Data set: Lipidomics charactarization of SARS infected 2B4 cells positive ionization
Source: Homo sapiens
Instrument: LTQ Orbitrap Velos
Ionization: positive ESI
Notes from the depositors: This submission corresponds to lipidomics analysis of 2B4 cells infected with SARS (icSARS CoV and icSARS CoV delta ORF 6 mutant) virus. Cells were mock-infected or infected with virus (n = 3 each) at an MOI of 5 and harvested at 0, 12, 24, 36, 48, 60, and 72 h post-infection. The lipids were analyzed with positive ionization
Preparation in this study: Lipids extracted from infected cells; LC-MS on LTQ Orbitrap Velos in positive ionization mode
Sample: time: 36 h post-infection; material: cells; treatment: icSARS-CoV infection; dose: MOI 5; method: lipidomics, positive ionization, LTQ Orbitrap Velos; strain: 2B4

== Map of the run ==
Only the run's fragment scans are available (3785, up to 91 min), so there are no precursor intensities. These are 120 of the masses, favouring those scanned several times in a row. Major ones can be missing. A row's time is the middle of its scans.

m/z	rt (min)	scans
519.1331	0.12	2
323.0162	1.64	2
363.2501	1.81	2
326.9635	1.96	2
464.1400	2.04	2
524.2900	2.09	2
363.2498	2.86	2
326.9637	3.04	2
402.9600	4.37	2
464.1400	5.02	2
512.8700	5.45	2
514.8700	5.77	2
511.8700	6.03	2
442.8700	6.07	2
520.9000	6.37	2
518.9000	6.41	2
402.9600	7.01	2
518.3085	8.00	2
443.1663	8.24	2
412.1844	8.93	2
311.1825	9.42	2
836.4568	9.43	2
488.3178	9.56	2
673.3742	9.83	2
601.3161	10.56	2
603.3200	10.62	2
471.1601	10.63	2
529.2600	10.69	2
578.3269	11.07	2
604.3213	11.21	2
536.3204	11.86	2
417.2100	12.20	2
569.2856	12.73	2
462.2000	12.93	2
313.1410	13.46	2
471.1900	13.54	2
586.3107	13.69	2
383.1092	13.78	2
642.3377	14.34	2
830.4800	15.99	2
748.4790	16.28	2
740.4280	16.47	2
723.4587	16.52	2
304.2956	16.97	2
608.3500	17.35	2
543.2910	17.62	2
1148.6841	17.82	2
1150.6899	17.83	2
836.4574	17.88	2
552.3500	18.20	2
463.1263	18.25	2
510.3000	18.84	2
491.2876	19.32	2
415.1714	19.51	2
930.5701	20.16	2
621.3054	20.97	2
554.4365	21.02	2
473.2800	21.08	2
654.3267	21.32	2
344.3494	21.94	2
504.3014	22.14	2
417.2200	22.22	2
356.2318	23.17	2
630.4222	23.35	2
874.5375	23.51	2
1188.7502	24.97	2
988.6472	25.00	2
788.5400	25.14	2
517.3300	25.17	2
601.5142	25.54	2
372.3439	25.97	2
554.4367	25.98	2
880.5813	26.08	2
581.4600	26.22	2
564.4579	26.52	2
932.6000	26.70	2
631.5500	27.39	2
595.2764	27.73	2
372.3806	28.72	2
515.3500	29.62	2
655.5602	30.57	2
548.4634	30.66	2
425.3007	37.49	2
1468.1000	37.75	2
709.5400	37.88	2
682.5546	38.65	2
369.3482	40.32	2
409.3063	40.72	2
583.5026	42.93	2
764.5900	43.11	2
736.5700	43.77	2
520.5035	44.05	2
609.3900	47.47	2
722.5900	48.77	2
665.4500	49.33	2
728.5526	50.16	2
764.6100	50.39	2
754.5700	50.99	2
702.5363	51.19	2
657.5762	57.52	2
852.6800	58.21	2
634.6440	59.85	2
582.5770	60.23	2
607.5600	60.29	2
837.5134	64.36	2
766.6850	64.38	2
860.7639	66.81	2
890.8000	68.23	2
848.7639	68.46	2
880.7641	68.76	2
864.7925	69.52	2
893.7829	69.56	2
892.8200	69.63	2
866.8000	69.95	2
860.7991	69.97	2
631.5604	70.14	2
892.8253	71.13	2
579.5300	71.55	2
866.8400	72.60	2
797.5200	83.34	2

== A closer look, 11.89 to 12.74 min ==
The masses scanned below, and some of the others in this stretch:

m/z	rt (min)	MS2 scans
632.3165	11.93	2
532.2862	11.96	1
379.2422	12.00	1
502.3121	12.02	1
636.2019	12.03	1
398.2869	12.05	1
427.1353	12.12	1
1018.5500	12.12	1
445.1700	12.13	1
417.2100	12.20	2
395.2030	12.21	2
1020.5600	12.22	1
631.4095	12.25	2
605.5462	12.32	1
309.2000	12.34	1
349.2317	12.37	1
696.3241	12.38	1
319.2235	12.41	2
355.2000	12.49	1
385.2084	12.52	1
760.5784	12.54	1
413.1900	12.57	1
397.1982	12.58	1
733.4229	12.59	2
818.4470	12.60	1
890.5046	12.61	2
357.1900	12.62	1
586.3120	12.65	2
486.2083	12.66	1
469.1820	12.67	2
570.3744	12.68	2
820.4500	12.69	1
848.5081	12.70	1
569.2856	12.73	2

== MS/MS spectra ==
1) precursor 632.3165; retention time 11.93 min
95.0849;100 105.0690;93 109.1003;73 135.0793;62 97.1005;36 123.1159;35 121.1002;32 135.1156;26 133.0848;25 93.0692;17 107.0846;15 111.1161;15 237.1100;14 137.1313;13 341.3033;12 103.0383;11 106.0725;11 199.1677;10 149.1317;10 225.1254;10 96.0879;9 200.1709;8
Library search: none. Formula candidates: C37H46NO8+ 0.61. Assuming C37H46NO8+: fragment formulas: 237.1100 C13H17O4+, 225.1254 C16H17O+, 199.1677 C12H23O2+, 149.1317 C11H17+, 137.1313 C10H17+, 135.1156 C10H15+, 135.0793 C9H11O+, 123.1159 C9H15+, 121.1002 C9H13+, 111.1161 C8H15+, 109.1003 C8H13+, 107.0846 C8H11+, 105.0690 C8H9+, 103.0383 C4H7O3+, 97.1005 C7H13+, 95.0849 C7H11+, 93.0692 C7H9+.

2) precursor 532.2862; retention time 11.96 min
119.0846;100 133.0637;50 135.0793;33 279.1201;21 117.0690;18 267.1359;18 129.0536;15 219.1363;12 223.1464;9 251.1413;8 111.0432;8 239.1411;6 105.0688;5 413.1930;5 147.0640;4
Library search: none. Formula candidates: C29H42NO8+ 0.86. Assuming C29H42NO8+: peaks explained: 413.1930 C24H29O6+, 279.1201 C15H19O5+, 267.1359 C18H19O2+, 251.1413 C18H19O+, 239.1411 C17H19O+, 223.1464 C17H19+, 219.1363 C14H19O2+, 147.0640 C6H11O4+, 135.0793 C9H11O+, 133.0637 C9H9O+, 129.0536 C6H9O3+, 119.0846 C9H11+, 117.0690 C9H9+, 111.0432 C6H7O2+, 105.0688 C8H9+.

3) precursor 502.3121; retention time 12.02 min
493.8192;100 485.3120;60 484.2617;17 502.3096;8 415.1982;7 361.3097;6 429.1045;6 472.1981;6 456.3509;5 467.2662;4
Tentative composition C29H44NO6+. This scan alone may not settle the call. Some main peaks are unassigned, so the spectrum may be mixed.

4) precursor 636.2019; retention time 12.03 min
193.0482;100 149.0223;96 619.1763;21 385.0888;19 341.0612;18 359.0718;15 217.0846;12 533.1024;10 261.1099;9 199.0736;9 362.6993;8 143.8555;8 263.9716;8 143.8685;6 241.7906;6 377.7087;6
Likely formula C33H30O12 ([M+NH4]+, ion C33H34NO12+).
Fragment ions: 619.1763: C33H31O12+; 533.1024: C28H21O11+; 385.0888: C20H17O8+; 261.1099: C15H17O4+; 217.0846: C13H13O3+; 199.0736: C13H11O2+; 193.0482: C10H9O4+; 149.0223: C8H5O3+

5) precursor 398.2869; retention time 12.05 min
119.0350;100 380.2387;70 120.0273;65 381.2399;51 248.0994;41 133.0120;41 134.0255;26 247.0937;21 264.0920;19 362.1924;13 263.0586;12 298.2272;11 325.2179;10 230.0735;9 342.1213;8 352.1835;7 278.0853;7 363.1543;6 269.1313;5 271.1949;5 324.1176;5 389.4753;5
Tentative composition C22H40NO5+. Some main peaks are unassigned, so the spectrum may be mixed.

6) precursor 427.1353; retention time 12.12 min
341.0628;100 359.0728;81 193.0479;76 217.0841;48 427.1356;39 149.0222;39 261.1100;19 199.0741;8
Tentative composition C23H23O8+.
Fragment ions: 427.1356: C23H23O8+ precursor; 359.0728: C18H15O8+; 341.0628: C18H13O7+; 261.1100: C15H17O4+; 217.0841: C13H13O3+; 199.0741: C13H11O2+; 193.0479: C10H9O4+; 149.0222: C8H5O3+

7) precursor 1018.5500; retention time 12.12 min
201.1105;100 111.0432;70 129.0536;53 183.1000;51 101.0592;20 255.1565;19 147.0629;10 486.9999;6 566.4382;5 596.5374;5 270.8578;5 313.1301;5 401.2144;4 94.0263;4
Likely formula C50H80O20 ([M+NH4]+, ion C50H84NO20+).
Fragment ions: 596.5374: C40H70NO2+; 566.4382: C33H60NO6+; 401.2144: C20H33O8+; 255.1565: C14H23O4+; 201.1105: C10H17O4+; 183.1000: C10H15O3+; 129.0536: C6H9O3+; 111.0432: C6H7O2+; 101.0592: C5H9O2+
Chance of each structure for C50H80O20 [M+NH4]+: O=C1CCCCC(=O)OCCCCOC(=O)CCCCC(=O)OCCCCOC(=O)CCCCC(=O)OCCCCOC(=O)CCCCC(=O)OCCCCOC(=O)CCCCC(=O)OCCCCO1 0.13; not listed 0.87

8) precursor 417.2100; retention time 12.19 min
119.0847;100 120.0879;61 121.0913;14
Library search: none. Formula candidates: C21H29N4O5+ 0.24. Low-mass fragments fit 119.0847 C9H11+.

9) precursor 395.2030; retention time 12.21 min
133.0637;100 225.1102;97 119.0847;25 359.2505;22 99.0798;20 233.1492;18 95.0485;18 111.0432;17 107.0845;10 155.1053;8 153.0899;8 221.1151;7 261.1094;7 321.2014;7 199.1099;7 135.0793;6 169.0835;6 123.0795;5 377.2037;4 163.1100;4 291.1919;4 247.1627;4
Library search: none. Formula candidates: C21H31O7+ 0.71. The first would be C21H30O7 as [M+H]+. Assuming C21H31O7+: fragments: 261.1094 C15H17O4+, 225.1102 C12H17O4+, 221.1151 C13H17O3+, 199.1099 C14H15O+, 163.1100 C11H15O+, 155.1053 C9H15O2+, 153.0899 C9H13O2+, 135.0793 C9H11O+, 133.0637 C9H9O+, 123.0795 C8H11O+, 119.0847 C9H11+, 111.0432 C6H7O2+, 107.0845 C8H11+, 99.0798 C6H11O+, 95.0485 C6H7O+.

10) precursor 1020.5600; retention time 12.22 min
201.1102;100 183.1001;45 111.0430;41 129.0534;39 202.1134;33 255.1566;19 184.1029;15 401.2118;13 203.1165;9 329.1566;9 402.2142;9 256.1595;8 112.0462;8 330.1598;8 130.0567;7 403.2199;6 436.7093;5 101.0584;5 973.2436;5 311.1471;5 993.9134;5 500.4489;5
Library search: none. Formula: undetermined. Low-mass fragments fit 129.0534 C6H9O3+, 111.0430 C6H7O2+.

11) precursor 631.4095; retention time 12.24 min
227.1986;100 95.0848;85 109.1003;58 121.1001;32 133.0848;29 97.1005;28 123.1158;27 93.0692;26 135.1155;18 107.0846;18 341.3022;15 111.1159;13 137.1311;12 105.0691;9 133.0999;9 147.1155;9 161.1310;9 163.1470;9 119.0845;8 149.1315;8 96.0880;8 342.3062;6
Tentative composition C36H59N2O5S+.
Fragment ions: 341.3022: C21H41O3+; 227.1986: C14H27O2+; 163.1470: C12H19+; 161.1310: C12H17+; 149.1315: C11H17+; 147.1155: C11H15+; 137.1311: C10H17+; 135.1155: C10H15+; 133.0999: C10H13+; 123.1158: C9H15+; 121.1001: C9H13+; 119.0845: C9H11+; 111.1159: C8H15+; 109.1003: C8H13+; 107.0846: C8H11+; 105.0691: C8H9+; 97.1005: C7H13+; 95.0848: C7H11+; 93.0692: C7H9+
Chance of each structure for C36H58N2O5S [M+H]+: CCC1C(O)C2C3CCC(C(C)CCNC(=O)NS(=O)(=O)c4ccc(C(C)(C)C)cc4)C3(C)CCC2C2(C)CCC(O)CC12 0.21; CCC1CC2C3CCC(C(C)CCNC(=O)NS(=O)(=O)c4ccc(C(C)(C)CO)cc4)C3(C)CCC2C2(C)CCC(O)CC12 0.03; not listed 0.76

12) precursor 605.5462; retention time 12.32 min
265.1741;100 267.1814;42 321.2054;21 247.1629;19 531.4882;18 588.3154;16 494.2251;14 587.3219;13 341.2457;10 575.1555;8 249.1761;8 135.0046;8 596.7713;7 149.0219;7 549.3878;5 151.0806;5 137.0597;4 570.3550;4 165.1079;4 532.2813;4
Composition C39H73O4+; not identified further. This scan alone may not settle the call.

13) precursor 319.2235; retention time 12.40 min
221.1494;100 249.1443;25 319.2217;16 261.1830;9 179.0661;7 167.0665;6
Tentative composition C20H31O3+. This scan alone may not settle the call. Some main peaks are unassigned, so the spectrum may be mixed.

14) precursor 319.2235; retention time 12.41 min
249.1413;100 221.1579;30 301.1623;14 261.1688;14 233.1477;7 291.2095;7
Tentative composition C20H31O3+. This scan alone may not settle the call. Some main peaks are unassigned, so the spectrum may be mixed.

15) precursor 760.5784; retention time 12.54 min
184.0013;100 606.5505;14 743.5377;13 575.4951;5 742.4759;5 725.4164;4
Tentative composition C42H83NO8P+. This scan alone may not settle the call.

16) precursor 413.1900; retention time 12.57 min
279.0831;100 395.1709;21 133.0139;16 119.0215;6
Tentative composition C22H30NaO6+. This scan alone may not settle the call.
Fragment ions: 279.0831: C14H15O6+

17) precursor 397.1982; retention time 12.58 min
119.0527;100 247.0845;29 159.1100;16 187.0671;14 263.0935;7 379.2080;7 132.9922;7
Tentative composition C24H29O5+. This scan alone may not settle the call. Some main peaks are unassigned, so the spectrum may be mixed.

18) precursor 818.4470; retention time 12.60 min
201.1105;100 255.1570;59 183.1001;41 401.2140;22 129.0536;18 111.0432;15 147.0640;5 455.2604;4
Likely formula C40H64O16 ([M+NH4]+, ion C40H68NO16+).
Fragment ions: 455.2604: C24H39O8+; 401.2140: C20H33O8+; 255.1570: C14H23O4+; 201.1105: C10H17O4+; 183.1001: C10H15O3+; 147.0640: C6H11O4+; 129.0536: C6H9O3+; 111.0432: C6H7O2+
Chance of each structure for C40H64O16 [M+NH4]+: O=C1CCCCC(=O)OCCCCOC(=O)CCCCC(=O)OCCCCOC(=O)CCCCC(=O)OCCCCOC(=O)CCCCC(=O)OCCCCO1 0.36; not listed 0.64

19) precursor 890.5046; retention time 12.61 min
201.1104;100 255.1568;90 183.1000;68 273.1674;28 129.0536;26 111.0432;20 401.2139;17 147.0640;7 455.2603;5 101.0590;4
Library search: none. Formula: undetermined. Low-mass fragments fit 147.0640 C6H11O4+, 129.0536 C6H9O3+, 111.0432 C6H7O2+.

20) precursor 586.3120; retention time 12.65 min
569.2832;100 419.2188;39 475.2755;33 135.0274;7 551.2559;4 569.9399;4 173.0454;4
[M+NH4]+ of C36H40O6; best candidate, uncertain: CC(C)(c1ccc(O)cc1)c1ccc(OCC(O)COc2ccc(C(C)(C)c3ccc(OCC4CO4)cc3)cc2)cc1. Likely class: Benzene and substituted derivatives. This scan alone may not settle the call.
Fragment ions: 569.2832: C36H41O6+; 419.2188: C27H31O4+; 135.0274: C4H7O5+
Chance of each structure for C36H40O6 [M+NH4]+: CC(C)(c1ccc(O)cc1)c1ccc(OCC(O)COc2ccc(C(C)(C)c3ccc(OCC4CO4)cc3)cc2)cc1 0.52; CC1(C)c2ccc(cc2)OCC(O)COc2ccc(cc2)C(C)(C)c2ccc(cc2)OCC(O)COc2ccc1cc2 0.11; not listed 0.37

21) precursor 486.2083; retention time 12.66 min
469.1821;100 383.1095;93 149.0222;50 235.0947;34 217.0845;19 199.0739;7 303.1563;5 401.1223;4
Likely formula C26H28O8 ([M+NH4]+, ion C26H32NO8+).
Fragment ions: 469.1821: C26H29O8+; 383.1095: C21H19O7+; 303.1563: C18H23O4+; 235.0947: C13H15O4+; 217.0845: C13H13O3+; 199.0739: C13H11O2+; 149.0222: C8H5O3+
Chance of each structure for C26H28O8 [M+NH4]+: CC1(C)COC(=O)c2ccc(cc2)C(=O)OCC(C)(C)COC(=O)c2ccc(cc2)C(=O)OC1 0.23; CC1(C)COC(=O)c2cccc(c2)C(=O)OCC(C)(C)COC(=O)c2cccc(c2)C(=O)OC1 0.20; CC1(C)COC(=O)c2ccccc2C(=O)OCC(C)(C)COC(=O)c2ccccc2C(=O)OC1 0.17; O=C1OCCCCCOC(=O)c2ccc(cc2)C(=O)OCCCCCOC(=O)c2ccc1cc2 0.04; not listed 0.36

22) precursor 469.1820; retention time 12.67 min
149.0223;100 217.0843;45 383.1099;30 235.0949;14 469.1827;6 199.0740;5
Appears at about the same time as scan 21, and together they fit one molecule, C26H28O8, as [M+NH4]+ there and [M+H]+ here. So this ion is probably C26H29O8+.
Fragment ions: 469.1827: C26H29O8+ precursor; 383.1099: C21H19O7+; 235.0949: C13H15O4+; 217.0843: C13H13O3+; 199.0740: C13H11O2+; 149.0223: C8H5O3+

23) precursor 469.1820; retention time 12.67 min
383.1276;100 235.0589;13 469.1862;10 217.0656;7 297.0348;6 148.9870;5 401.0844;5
Appears at about the same time as scan 21, and together they fit one molecule, C26H28O8, as [M+NH4]+ there and [M+H]+ here. That would make the ion C26H29O8+.

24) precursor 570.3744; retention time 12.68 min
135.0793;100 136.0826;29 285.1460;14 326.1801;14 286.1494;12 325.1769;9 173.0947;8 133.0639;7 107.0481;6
Tentative composition C34H52NO6+. This ion alone may not settle the call.
Fragment ions: 325.1769: C21H25O3+; 285.1460: C18H21O3+; 173.0947: C12H13O+; 135.0793: C9H11O+; 133.0639: C9H9O+; 107.0481: C7H7O+

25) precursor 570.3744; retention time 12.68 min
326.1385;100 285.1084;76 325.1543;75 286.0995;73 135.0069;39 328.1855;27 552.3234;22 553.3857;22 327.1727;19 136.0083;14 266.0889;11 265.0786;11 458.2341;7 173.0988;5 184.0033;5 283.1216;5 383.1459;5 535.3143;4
Tentative composition C34H52NO6+. This ion alone may not settle the call.

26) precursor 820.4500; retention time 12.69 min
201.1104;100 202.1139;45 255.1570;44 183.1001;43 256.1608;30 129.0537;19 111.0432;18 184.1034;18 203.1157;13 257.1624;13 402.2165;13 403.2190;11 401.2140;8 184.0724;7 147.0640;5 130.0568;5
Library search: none. Formula: undetermined. Low-mass fragments fit 147.0640 C6H11O4+, 129.0537 C6H9O3+, 111.0432 C6H7O2+.

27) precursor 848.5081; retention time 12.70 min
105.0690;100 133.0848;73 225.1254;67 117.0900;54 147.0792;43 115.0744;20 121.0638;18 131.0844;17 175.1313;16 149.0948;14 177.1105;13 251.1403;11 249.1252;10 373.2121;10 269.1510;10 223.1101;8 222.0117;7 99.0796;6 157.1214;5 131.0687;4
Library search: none. Formula: undetermined. Low-mass fragments fit 157.1214 C9H17O2+, 149.0948 C10H13O+, 133.0848 C6H13O3+, 131.0844 C10H11+, 121.0638 C8H9O+, 117.0900 C6H13O2+, 115.0744 C6H11O2+, 105.0690 C8H9+, 99.0796 C6H11O+.

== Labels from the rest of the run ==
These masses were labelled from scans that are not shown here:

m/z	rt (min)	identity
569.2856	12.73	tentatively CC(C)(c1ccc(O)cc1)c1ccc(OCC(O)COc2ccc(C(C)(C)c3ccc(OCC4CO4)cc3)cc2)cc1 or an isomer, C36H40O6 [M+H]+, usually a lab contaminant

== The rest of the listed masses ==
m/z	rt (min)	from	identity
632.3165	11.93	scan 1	unknown
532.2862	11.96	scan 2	unknown
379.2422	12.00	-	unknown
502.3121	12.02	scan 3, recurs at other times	tentatively C29H44NO6+ (the spectrum may be mixed) (perhaps background, or a peak's tail)
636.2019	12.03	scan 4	probably C33H30O12 [M+NH4]+
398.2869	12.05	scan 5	tentatively C22H40NO5+ (the spectrum may be mixed)
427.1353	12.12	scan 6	tentatively C23H23O8+
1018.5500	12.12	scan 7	probably C50H80O20 [M+NH4]+
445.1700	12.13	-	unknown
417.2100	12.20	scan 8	unknown
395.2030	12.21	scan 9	unknown
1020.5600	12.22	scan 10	unknown
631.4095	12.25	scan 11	tentatively C36H59N2O5S+
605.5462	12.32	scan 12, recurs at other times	probably C39H73O4+ (perhaps background, or a peak's tail)
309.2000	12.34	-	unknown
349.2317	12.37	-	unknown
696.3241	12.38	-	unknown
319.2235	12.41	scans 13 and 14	tentatively C20H31O3+ (the spectrum may be mixed)
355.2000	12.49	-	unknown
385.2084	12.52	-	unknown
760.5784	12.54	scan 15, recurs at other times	tentatively C42H83NO8P+ (perhaps background, or a peak's tail)
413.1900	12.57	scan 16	tentatively C22H30NaO6+
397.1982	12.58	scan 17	tentatively C24H29O5+ (the spectrum may be mixed)
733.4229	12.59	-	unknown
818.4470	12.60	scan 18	probably C40H64O16 [M+NH4]+
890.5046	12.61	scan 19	unknown
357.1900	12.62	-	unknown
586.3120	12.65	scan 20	tentatively CC(C)(c1ccc(O)cc1)c1ccc(OCC(O)COc2ccc(C(C)(C)c3ccc(OCC4CO4)cc3)cc2)cc1, C36H40O6 [M+NH4]+, usually a lab contaminant
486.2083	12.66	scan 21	probably C26H28O8 [M+NH4]+
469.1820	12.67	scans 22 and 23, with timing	probably [M+H]+ of the molecule that gives 486.2083 (C26H28O8)
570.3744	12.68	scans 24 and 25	tentatively C34H52NO6+
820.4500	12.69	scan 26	unknown
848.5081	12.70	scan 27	unknown

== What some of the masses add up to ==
- At 12.66 min, 2 masses probably come from one molecule, C26H28O8: 486.2083 [M+NH4]+ and 469.1820 [M+H]+.